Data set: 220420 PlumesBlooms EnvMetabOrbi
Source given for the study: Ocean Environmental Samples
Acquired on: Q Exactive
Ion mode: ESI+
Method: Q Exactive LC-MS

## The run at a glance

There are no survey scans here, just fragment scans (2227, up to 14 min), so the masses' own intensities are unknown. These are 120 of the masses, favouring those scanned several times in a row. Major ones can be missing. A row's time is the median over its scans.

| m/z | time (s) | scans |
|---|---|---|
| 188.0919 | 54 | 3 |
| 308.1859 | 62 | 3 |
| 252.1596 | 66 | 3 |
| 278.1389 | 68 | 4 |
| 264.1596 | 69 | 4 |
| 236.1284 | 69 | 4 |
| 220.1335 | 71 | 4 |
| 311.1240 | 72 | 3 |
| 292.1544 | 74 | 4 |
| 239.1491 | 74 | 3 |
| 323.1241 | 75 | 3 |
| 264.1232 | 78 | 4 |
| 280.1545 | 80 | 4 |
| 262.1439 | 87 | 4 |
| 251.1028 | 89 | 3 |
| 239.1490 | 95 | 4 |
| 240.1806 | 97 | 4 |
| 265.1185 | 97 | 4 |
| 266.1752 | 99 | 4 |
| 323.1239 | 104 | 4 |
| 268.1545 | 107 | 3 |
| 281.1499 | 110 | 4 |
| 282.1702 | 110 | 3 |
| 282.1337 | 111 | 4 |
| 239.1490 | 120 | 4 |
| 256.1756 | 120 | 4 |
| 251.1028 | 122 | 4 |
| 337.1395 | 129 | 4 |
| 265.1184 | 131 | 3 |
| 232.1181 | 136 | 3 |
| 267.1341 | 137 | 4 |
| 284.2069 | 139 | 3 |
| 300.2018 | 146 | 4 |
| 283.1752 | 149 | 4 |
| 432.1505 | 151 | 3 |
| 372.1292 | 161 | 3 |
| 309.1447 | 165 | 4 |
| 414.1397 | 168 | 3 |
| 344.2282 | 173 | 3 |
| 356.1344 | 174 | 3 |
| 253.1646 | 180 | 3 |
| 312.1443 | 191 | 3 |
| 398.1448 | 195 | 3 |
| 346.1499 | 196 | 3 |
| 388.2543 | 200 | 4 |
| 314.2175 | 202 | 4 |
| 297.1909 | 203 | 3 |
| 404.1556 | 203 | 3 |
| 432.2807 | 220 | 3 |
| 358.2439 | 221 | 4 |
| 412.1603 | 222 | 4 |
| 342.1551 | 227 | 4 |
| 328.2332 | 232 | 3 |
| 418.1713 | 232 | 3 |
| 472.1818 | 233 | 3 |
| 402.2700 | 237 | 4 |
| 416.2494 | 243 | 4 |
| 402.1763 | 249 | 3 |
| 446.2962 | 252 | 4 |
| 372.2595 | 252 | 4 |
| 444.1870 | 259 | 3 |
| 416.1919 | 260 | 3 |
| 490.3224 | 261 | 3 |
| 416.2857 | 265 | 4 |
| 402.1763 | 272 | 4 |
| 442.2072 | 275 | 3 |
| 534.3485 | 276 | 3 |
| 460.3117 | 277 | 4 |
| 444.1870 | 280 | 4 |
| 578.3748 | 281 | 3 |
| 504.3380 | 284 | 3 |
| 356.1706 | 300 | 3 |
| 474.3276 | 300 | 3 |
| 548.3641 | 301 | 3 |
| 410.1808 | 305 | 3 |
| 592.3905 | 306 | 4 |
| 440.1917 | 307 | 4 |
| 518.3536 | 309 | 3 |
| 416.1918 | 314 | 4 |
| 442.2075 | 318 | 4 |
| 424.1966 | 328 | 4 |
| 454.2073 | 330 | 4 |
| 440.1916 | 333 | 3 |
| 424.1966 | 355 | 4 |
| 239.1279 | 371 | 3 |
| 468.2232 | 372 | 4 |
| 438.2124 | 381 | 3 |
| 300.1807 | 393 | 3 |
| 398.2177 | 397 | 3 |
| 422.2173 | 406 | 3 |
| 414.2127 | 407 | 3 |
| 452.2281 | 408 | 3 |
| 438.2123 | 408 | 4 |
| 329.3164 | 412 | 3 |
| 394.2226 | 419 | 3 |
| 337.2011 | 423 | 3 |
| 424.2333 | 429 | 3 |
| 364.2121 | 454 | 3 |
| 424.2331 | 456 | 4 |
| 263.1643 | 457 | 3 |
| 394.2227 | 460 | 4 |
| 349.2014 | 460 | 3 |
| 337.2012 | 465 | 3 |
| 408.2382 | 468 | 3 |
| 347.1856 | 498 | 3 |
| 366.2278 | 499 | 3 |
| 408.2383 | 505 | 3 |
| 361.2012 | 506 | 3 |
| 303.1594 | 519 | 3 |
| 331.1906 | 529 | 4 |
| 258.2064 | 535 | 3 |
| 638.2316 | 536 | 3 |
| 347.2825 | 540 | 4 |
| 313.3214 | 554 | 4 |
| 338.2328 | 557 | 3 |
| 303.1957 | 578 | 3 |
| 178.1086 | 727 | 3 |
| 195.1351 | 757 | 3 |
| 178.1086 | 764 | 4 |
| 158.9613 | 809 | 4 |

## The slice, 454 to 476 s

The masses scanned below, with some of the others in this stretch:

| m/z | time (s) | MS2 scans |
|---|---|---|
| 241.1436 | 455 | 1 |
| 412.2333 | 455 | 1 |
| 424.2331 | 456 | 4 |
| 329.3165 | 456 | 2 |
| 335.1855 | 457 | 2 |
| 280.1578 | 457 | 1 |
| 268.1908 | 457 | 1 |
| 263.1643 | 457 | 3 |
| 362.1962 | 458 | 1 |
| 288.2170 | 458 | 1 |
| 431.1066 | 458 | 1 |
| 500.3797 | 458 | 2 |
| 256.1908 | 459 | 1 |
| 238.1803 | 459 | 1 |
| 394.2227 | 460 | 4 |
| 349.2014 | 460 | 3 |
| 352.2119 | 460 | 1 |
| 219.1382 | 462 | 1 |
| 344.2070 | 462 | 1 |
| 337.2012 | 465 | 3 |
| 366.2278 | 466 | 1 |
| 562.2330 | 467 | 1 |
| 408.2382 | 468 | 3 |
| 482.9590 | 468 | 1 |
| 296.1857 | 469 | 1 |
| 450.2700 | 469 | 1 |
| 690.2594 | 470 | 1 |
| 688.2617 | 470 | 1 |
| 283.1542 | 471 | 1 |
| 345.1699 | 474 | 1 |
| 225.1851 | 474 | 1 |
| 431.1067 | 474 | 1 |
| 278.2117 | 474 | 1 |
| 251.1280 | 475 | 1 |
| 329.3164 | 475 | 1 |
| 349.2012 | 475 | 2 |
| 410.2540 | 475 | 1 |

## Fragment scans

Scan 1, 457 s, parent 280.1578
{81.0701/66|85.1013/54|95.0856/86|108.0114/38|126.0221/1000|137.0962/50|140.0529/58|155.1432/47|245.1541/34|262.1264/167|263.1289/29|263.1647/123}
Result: Level 3: C12H25NO4S | [M+H]+ | Tau-C10:0 or isomer | CCCCCCCCCC(=O)NCCS(=O)(=O)O.
Assigned peaks:
- 81.0701 C6H9+
- 85.1013 C6H13+
- 95.0856 C7H11+
- 108.0114 C2H6NO2S+
- 126.0221 C2H8NO3S+
- 155.1432 C10H19O+

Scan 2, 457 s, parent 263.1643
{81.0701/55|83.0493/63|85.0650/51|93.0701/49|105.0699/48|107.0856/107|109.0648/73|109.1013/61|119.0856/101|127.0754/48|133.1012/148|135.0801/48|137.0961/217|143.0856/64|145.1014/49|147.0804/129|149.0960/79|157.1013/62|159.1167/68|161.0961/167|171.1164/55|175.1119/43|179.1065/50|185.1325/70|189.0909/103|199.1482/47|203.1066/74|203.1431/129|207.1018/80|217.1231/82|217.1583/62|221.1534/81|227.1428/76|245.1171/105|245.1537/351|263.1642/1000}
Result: Composition C16H23O3+; not identified further. Confidence 1.00.
Assigned peaks:
- 81.0701 C6H9+
- 83.0493 C5H7O+
- 85.0650 C5H9O+
- 93.0701 C7H9+
- 105.0699 C8H9+
- 107.0856 C8H11+
- 109.0648 C7H9O+
- 109.1013 C8H13+
- 119.0856 C9H11+
- 127.0754 C7H11O2+
- 133.1012 C10H13+
- 135.0801 C9H11O+
- 137.0961 C9H13O+
- 143.0856 C11H11+
- 145.1014 C11H13+
- 147.0804 C10H11O+
- 149.0960 C10H13O+
- 157.1013 C12H13+
- 159.1167 C12H15+
- 161.0961 C11H13O+
- 171.1164 C13H15+ (loss of C3H8O3)
- 175.1119 C12H15O+ (loss of C4H8O2)
- 179.1065 C11H15O2+ (loss of C5H8O)
- 185.1325 C14H17+ (loss of C2H6O3)
- 189.0909 C12H13O2+ (loss of C4H10O)
- 199.1482 C15H19+ (loss of CH2O2 + H2O)
- 203.1066 C13H15O2+ (loss of C3H8O)
- 203.1431 C14H19O+ (loss of C2H4O2)
- 207.1018 C12H15O3+ (loss of C4H8)
- 217.1231 C14H17O2+ (loss of C2H6O)
- 217.1583 C15H21O+ (loss of CH2O2)
- 221.1534 C14H21O2+ (loss of C2H2O)
- 227.1428 C16H19O+ (loss of 2 H2O)
- 245.1537 C16H21O2+ (loss of H2O)
- 263.1642 precursor

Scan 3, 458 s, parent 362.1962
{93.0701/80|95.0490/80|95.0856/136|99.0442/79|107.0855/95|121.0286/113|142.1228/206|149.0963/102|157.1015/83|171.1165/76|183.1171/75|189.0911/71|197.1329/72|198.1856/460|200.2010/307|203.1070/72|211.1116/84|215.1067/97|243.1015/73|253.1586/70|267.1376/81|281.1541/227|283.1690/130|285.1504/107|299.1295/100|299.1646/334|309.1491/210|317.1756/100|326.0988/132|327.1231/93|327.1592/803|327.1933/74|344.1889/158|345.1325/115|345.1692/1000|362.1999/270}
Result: Composition C20H28NO5+; not identified further. Confidence 1.00.
Assigned peaks:
- 93.0701 C7H9+
- 95.0490 C6H7O+
- 95.0856 C7H11+
- 99.0442 C5H7O2+
- 107.0855 C8H11+
- 121.0286 C7H5O2+
- 149.0963 C10H13O+
- 157.1015 C12H13+
- 171.1165 C13H15+
- 183.1171 C14H15+
- 189.0911 C12H13O2+
- 197.1329 C15H17+
- 198.1856 C12H24NO+
- 203.1070 C13H15O2+
- 211.1116 C15H15O+
- 215.1067 C14H15O2+
- 243.1015 C15H15O3+
- 253.1586 C18H21O+
- 267.1376 C18H19O2+
- 281.1541 C19H21O2+
- 283.1690 C19H23O2+ (loss of CH5NO3)
- 299.1646 C19H23O3+ (loss of CH5NO2)
- 309.1491 C20H21O3+ (loss of 2 H2O + NH3)
- 317.1756 C19H25O4+ (loss of CH3NO)
- 327.1592 C20H23O4+ (loss of H2O + NH3)
- 345.1692 C20H25O5+ (loss of NH3)
- 362.1999 precursor

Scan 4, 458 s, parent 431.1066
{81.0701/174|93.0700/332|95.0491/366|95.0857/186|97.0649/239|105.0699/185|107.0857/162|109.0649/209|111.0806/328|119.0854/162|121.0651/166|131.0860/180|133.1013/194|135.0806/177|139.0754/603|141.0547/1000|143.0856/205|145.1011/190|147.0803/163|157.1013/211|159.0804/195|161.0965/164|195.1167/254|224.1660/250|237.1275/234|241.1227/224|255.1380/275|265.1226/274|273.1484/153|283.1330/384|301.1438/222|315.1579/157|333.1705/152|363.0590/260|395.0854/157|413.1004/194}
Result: Losses from the precursor: 2 H2O to 395.0854. Low-mass fragments fit 157.1013 C12H13+, 147.0803 C10H11O+, 145.1011 C11H13+, 143.0856 C11H11+, 141.0547 C7H9O3+, 139.0754 C8H11O2+, 135.0806 C9H11O+, 133.1013 C10H13+, 131.0860 C10H11+, 121.0651 C8H9O+, 119.0854 C9H11+, 111.0806 C7H11O+, 109.0649 C7H9O+, 107.0857 C8H11+, 105.0699 C8H9+, 97.0649 C6H9O+, 95.0857 C7H11+, 95.0491 C6H7O+, 93.0700 C7H9+, 81.0701 C6H9+.

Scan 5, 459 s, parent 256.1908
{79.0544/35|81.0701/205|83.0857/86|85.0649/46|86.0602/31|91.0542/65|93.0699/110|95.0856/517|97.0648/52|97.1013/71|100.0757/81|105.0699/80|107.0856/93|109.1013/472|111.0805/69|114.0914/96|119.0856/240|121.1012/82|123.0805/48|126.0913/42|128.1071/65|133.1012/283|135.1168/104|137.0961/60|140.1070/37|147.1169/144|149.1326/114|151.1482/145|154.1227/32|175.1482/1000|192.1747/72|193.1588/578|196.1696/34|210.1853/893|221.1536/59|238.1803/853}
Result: Ion C14H26NO3+, likely [M+H]+ of C14H25NO3; structure open. Confidence 0.90.
Assigned peaks:
- 81.0701 C6H9+
- 83.0857 C6H11+
- 85.0649 C5H9O+
- 91.0542 C7H7+
- 93.0699 C7H9+
- 95.0856 C7H11+
- 97.0648 C6H9O+
- 97.1013 C7H13+
- 100.0757 C5H10NO+
- 105.0699 C8H9+
- 107.0856 C8H11+
- 109.1013 C8H13+
- 111.0805 C7H11O+
- 114.0914 C6H12NO+
- 119.0856 C9H11+
- 121.1012 C9H13+
- 123.0805 C8H11O+
- 126.0913 C7H12NO+
- 128.1071 C7H14NO+
- 133.1012 C10H13+
- 135.1168 C10H15+
- 137.0961 C9H13O+
- 147.1169 C11H15+
- 149.1326 C11H17+
- 151.1482 C11H19+
- 175.1482 C13H19+
- 192.1747 C13H22N+ (loss of CH2O2 + H2O)
- 193.1588 C13H21O+ (loss of CH5NO2)
- 210.1853 C13H24NO+ (loss of CH2O2)
- 221.1536 C14H21O2+ (loss of H2O + NH3)
- 238.1803 C14H24NO2+ (loss of H2O)

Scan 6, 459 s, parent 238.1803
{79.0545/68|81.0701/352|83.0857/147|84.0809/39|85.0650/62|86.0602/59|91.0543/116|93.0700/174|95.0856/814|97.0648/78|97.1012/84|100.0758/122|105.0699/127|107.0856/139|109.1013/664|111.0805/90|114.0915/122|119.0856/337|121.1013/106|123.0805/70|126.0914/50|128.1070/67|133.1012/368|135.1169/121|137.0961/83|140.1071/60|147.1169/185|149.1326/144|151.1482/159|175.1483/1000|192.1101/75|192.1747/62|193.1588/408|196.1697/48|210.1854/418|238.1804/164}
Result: Comes out with scan 5, and the two masses fit one molecule, C14H25NO3, as [M+H]+ there and [M+H-H2O]+ here. That would make the ion C14H24NO2+.
Assigned peaks:
- 79.0545 C6H7+
- 81.0701 C6H9+
- 83.0857 C6H11+
- 85.0650 C5H9O+
- 86.0602 C4H8NO+
- 91.0543 C7H7+
- 93.0700 C7H9+
- 95.0856 C7H11+
- 97.0648 C6H9O+
- 97.1012 C7H13+
- 100.0758 C5H10NO+
- 105.0699 C8H9+
- 107.0856 C8H11+
- 109.1013 C8H13+
- 111.0805 C7H11O+
- 114.0915 C6H12NO+
- 119.0856 C9H11+
- 121.1013 C9H13+
- 123.0805 C8H11O+
- 126.0914 C7H12NO+
- 128.1070 C7H14NO+
- 133.1012 C10H13+
- 135.1169 C10H15+
- 137.0961 C9H13O+
- 140.1071 C8H14NO+ (loss of C6H10O)
- 147.1169 C11H15+ (loss of C3H9NO2)
- 149.1326 C11H17+ (loss of C3H7NO2)
- 151.1482 C11H19+ (loss of C3H5NO2)
- 175.1483 C13H19+ (loss of CH5NO2)
- 192.1747 C13H22N+ (loss of CH2O2)
- 193.1588 C13H21O+ (loss of CH3NO)
- 196.1697 C12H22NO+ (loss of C2H2O)
- 210.1854 C13H24NO+ (loss of CO)
- 238.1804 precursor

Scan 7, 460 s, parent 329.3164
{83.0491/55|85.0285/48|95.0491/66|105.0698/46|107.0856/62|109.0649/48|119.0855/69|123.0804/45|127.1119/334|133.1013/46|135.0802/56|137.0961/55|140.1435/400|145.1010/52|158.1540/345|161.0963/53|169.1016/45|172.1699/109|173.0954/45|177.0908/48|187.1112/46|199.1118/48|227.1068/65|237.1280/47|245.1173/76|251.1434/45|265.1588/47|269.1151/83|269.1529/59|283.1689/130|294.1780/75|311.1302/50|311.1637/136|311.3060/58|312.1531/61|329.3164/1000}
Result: Ion formula probably C19H41N2O2+. Confidence 0.52.
Assigned peaks:
- 83.0491 C5H7O+
- 85.0285 C4H5O2+
- 95.0491 C6H7O+
- 105.0698 C8H9+
- 107.0856 C8H11+
- 109.0649 C7H9O+
- 119.0855 C9H11+
- 123.0804 C8H11O+
- 127.1119 C8H15O+
- 133.1013 C10H13+
- 135.0802 C9H11O+
- 137.0961 C9H13O+
- 140.1435 C9H18N+
- 145.1010 C11H13+
- 158.1540 C9H20NO+
- 172.1699 C10H22NO+
- 311.3060 C19H39N2O+ (loss of H2O)
- 329.3164 precursor

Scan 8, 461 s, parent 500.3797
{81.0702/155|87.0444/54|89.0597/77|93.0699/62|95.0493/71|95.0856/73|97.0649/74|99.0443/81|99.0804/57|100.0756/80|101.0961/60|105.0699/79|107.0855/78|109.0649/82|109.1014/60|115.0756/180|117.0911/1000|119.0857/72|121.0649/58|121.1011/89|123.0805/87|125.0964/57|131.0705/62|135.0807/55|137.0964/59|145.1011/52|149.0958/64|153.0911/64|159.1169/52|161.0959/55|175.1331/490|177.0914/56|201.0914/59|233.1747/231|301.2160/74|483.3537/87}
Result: [M+NH4]+ of C24H50O9; probably PPG (8), CC(O)COC(C)COC(C)COC(C)COC(C)COC(C)COC(C)COC(C)CO or a near isomer. Confidence 0.79.
Assigned peaks:
- 81.0702 C6H9+
- 87.0444 C4H7O2+
- 89.0597 C4H9O2+
- 93.0699 C7H9+
- 95.0493 C6H7O+
- 95.0856 C7H11+
- 97.0649 C6H9O+
- 99.0443 C5H7O2+
- 99.0804 C6H11O+
- 101.0961 C6H13O+
- 105.0699 C8H9+
- 107.0855 C8H11+
- 109.0649 C7H9O+
- 109.1014 C8H13+
- 115.0756 C6H11O2+
- 117.0911 C6H13O2+
- 119.0857 C9H11+
- 121.0649 C8H9O+
- 121.1011 C9H13+
- 123.0805 C8H11O+
- 125.0964 C8H13O+
- 131.0705 C6H11O3+
- 135.0807 C9H11O+
- 137.0964 C9H13O+
- 145.1011 C11H13+
- 149.0958 C10H13O+
- 153.0911 C9H13O2+
- 159.1169 C12H15+
- 161.0959 C11H13O+
- 175.1331 C9H19O3+
- 177.0914 C11H13O2+
- 201.0914 C13H13O2+
- 233.1747 C12H25O4+
- 483.3537 C24H51O9+ (loss of NH3)
Ranked candidates for C24H50O9 [M+NH4]+:
- 0.21 PPG (8), CC(O)COC(C)COC(C)COC(C)COC(C)COC(C)COC(C)COC(C)CO
- 0.79 not listed

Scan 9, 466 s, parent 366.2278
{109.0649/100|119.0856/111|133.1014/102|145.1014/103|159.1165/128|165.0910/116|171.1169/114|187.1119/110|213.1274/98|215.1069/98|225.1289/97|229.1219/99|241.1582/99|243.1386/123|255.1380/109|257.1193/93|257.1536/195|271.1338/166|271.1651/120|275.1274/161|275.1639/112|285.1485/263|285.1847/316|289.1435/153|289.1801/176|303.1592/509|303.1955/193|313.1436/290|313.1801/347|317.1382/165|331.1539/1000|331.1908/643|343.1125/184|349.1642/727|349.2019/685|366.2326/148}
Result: Ion C20H32NO5+, likely [M+NH4]+ of C20H28O5; structure open. Confidence 0.96.
Assigned peaks:
- 109.0649 C7H9O+
- 119.0856 C9H11+
- 133.1014 C10H13+
- 145.1014 C11H13+
- 159.1165 C12H15+
- 165.0910 C10H13O2+
- 171.1169 C13H15+
- 187.1119 C13H15O+
- 241.1582 C17H21O+
- 255.1380 C17H19O2+
- 257.1536 C17H21O2+
- 271.1338 C17H19O3+
- 275.1639 C17H23O3+ (loss of C3H9NO2)
- 285.1485 C18H21O3+
- 285.1847 C19H25O2+
- 289.1435 C17H21O4+
- 289.1801 C18H25O3+ (loss of C2H7NO2)
- 303.1592 C18H23O4+
- 303.1955 C19H27O3+ (loss of CH5NO2)
- 313.1801 C20H25O3+ (loss of 2 H2O + NH3)
- 331.1908 C20H27O4+ (loss of H2O + NH3)
- 349.2019 C20H29O5+ (loss of NH3)

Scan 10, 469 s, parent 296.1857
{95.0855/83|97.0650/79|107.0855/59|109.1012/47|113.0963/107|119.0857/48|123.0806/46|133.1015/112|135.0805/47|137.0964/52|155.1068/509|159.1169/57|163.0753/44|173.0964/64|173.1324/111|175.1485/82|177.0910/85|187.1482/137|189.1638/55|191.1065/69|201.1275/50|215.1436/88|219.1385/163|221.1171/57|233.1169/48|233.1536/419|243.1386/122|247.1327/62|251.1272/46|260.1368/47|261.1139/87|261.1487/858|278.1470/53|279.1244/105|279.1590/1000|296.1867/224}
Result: Ion C16H26NO4+, likely [M+NH4]+ of C16H22O4; structure open. Confidence 0.94.
Assigned peaks:
- 95.0855 C7H11+
- 97.0650 C6H9O+
- 107.0855 C8H11+
- 109.1012 C8H13+
- 113.0963 C7H13O+
- 119.0857 C9H11+
- 123.0806 C8H11O+
- 133.1015 C10H13+
- 135.0805 C9H11O+
- 137.0964 C9H13O+
- 155.1068 C9H15O2+
- 159.1169 C12H15+
- 163.0753 C10H11O2+
- 173.1324 C13H17+
- 175.1485 C13H19+
- 177.0910 C11H13O2+
- 187.1482 C14H19+
- 189.1638 C14H21+
- 191.1065 C12H15O2+
- 201.1275 C14H17O+
- 215.1436 C15H19O+
- 219.1385 C14H19O2+ (loss of C2H7NO2)
- 221.1171 C13H17O3+ (loss of C3H9NO)
- 233.1169 C14H17O3+
- 233.1536 C15H21O2+ (loss of CH5NO2)
- 243.1386 C16H19O2+ (loss of 2 H2O + NH3)
- 247.1327 C15H19O3+
- 251.1272 C14H19O4+ (loss of C2H7N)
- 261.1487 C16H21O3+ (loss of H2O + NH3)
- 279.1590 C16H23O4+ (loss of NH3)
- 296.1867 precursor

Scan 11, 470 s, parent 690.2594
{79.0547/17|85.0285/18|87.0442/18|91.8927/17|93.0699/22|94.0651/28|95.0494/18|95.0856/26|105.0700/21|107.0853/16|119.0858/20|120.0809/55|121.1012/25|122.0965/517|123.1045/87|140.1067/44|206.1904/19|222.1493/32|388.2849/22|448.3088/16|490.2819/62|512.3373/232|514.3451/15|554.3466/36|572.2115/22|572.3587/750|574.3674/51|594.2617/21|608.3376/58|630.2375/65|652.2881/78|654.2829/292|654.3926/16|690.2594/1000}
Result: Losses from the precursor: HCl to 654.2829. Low-mass fragments fit 140.1067 C8H14NO+, 122.0965 C8H12N+, 120.0809 C8H10N+.

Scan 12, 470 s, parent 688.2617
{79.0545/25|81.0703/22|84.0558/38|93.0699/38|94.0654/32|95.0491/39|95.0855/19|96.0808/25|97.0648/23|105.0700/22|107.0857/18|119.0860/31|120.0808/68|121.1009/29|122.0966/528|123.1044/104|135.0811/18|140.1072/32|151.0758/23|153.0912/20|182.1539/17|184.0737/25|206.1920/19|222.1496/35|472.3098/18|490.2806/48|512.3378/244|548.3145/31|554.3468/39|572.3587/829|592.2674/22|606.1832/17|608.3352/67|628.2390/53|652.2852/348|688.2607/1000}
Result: Losses from the precursor: HCl to 652.2852. Low-mass fragments fit 122.0966 C8H12N+, 120.0808 C8H10N+.

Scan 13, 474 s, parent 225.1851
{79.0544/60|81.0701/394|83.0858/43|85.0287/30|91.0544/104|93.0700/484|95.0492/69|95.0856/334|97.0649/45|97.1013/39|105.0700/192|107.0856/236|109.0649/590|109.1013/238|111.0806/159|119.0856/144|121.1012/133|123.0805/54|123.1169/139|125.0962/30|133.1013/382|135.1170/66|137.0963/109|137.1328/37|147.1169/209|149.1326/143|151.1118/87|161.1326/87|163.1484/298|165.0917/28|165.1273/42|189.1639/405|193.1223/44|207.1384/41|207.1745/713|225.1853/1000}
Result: Composition C14H25O2+; not identified further. Confidence 1.00.
Assigned peaks:
- 79.0544 C6H7+
- 81.0701 C6H9+
- 83.0858 C6H11+
- 85.0287 C4H5O2+
- 91.0544 C7H7+
- 93.0700 C7H9+
- 95.0492 C6H7O+
- 95.0856 C7H11+
- 97.0649 C6H9O+
- 97.1013 C7H13+
- 105.0700 C8H9+
- 107.0856 C8H11+
- 109.0649 C7H9O+
- 109.1013 C8H13+
- 111.0806 C7H11O+
- 119.0856 C9H11+
- 121.1012 C9H13+
- 123.0805 C8H11O+
- 123.1169 C9H15+
- 125.0962 C8H13O+
- 135.1170 C10H15+ (loss of C4H10O2)
- 137.0963 C9H13O+ (loss of C5H12O)
- 137.1328 C10H17+ (loss of C4H8O2)
- 147.1169 C11H15+
- 149.1326 C11H17+ (loss of C3H8O2)
- 151.1118 C10H15O+ (loss of C4H10O)
- 161.1326 C12H17+
- 163.1484 C12H19+ (loss of C2H6O2)
- 165.1273 C11H17O+ (loss of C3H8O)
- 189.1639 C14H21+ (loss of 2 H2O)
- 207.1745 C14H23O+ (loss of H2O)
- 225.1853 precursor

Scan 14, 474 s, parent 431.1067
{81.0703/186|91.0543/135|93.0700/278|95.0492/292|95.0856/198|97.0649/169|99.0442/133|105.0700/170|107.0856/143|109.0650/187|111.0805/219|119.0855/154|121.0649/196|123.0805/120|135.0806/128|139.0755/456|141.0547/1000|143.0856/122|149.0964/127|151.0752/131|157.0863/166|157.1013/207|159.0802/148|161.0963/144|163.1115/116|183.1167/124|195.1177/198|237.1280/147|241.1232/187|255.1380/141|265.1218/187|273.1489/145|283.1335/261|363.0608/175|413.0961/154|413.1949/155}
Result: Losses from the precursor: H2O to 413.0961. Low-mass fragments fit 163.1115 C11H15O+, 159.0802 C11H11O+, 157.1013 C12H13+, 157.0863 C8H13O3+, 149.0964 C10H13O+, 143.0856 C11H11+, 141.0547 C7H9O3+, 139.0755 C8H11O2+, 135.0806 C9H11O+, 123.0805 C8H11O+, 121.0649 C8H9O+, 119.0855 C9H11+, 111.0805 C7H11O+, 109.0650 C7H9O+, 107.0856 C8H11+, 105.0700 C8H9+, 99.0442 C5H7O2+, 97.0649 C6H9O+, 95.0856 C7H11+, 95.0492 C6H7O+, 93.0700 C7H9+, 91.0543 C7H7+, 81.0703 C6H9+.

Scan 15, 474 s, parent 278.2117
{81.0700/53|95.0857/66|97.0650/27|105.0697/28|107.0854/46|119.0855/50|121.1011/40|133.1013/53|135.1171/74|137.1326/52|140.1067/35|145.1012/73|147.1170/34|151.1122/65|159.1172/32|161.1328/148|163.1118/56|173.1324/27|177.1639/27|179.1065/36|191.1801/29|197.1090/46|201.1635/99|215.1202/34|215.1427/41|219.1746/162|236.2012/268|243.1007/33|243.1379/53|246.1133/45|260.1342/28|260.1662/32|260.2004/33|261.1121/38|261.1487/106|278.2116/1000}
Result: Ion C17H28NO2+, likely [M+H]+ of C17H27NO2; structure open. Confidence 0.88.
Assigned peaks:
- 81.0700 C6H9+
- 95.0857 C7H11+
- 97.0650 C6H9O+
- 105.0697 C8H9+
- 107.0854 C8H11+
- 119.0855 C9H11+
- 121.1011 C9H13+
- 133.1013 C10H13+
- 135.1171 C10H15+
- 137.1326 C10H17+
- 140.1067 C8H14NO+
- 145.1012 C11H13+
- 147.1170 C11H15+
- 151.1122 C10H15O+
- 159.1172 C12H15+
- 161.1328 C12H17+
- 163.1118 C11H15O+
- 173.1324 C13H17+
- 177.1639 C13H21+
- 179.1065 C11H15O2+ (loss of C6H13N)
- 191.1801 C14H23+ (loss of C3H5NO2)
- 201.1635 C15H21+ (loss of C2H7NO2)
- 215.1427 C15H19O+
- 219.1746 C15H23O+ (loss of C2H5NO)
- 236.2012 C15H26NO+ (loss of C2H2O)
- 260.2004 C17H26NO+ (loss of H2O)
- 278.2116 precursor

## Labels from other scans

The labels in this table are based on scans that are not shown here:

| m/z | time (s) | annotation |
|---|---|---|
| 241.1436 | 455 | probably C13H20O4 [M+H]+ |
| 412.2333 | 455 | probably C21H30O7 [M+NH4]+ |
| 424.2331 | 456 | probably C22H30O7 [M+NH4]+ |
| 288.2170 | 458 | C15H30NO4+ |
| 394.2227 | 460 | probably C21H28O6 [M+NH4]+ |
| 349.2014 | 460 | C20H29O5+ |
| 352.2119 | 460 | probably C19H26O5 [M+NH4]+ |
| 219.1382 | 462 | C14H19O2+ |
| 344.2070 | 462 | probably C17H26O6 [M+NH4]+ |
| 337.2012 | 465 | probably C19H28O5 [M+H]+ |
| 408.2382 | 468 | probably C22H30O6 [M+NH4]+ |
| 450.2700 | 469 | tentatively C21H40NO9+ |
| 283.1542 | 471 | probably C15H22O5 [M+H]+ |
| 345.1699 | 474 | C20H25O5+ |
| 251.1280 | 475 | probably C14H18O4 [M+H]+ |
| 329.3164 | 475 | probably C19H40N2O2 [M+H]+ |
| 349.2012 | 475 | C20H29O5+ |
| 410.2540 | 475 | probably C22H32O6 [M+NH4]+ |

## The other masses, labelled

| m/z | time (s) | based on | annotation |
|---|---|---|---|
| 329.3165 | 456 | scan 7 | tentatively C19H41N2O2+ |
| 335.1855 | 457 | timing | probably [M+H]+ of the molecule that gives 352.2119 (C19H26O5) |
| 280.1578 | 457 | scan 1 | tentatively Tau-C10:0 or an isomer, C12H25NO4S [M+H]+ |
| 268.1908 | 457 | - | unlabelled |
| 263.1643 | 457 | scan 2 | C16H23O3+ |
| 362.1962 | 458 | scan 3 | C20H28NO5+ |
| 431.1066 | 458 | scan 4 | unlabelled |
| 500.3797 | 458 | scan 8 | likely PPG (8) or an isomer, C24H50O9 [M+NH4]+, usually a lab contaminant |
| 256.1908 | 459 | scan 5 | probably C14H25NO3 [M+H]+ |
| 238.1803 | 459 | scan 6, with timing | probably [M+H-H2O]+ of the molecule that gives 256.1908 (C14H25NO3) |
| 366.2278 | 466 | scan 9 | probably C20H28O5 [M+NH4]+ |
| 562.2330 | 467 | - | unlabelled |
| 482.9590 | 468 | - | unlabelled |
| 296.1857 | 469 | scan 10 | probably C16H22O4 [M+NH4]+ |
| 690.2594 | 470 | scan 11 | unlabelled |
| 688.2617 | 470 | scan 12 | unlabelled |
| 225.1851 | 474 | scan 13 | C14H25O2+ |
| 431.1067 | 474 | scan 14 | unlabelled |
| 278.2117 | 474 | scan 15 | probably C17H27NO2 [M+H]+ |

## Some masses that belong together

- At 459 s, 2 masses probably come from one molecule, C14H25NO3: 256.1908 [M+H]+ and 238.1803 [M+H-H2O]+.
- At 460 s, 2 masses probably come from one molecule, C19H26O5: 352.2119 [M+NH4]+ and 335.1855 [M+H]+.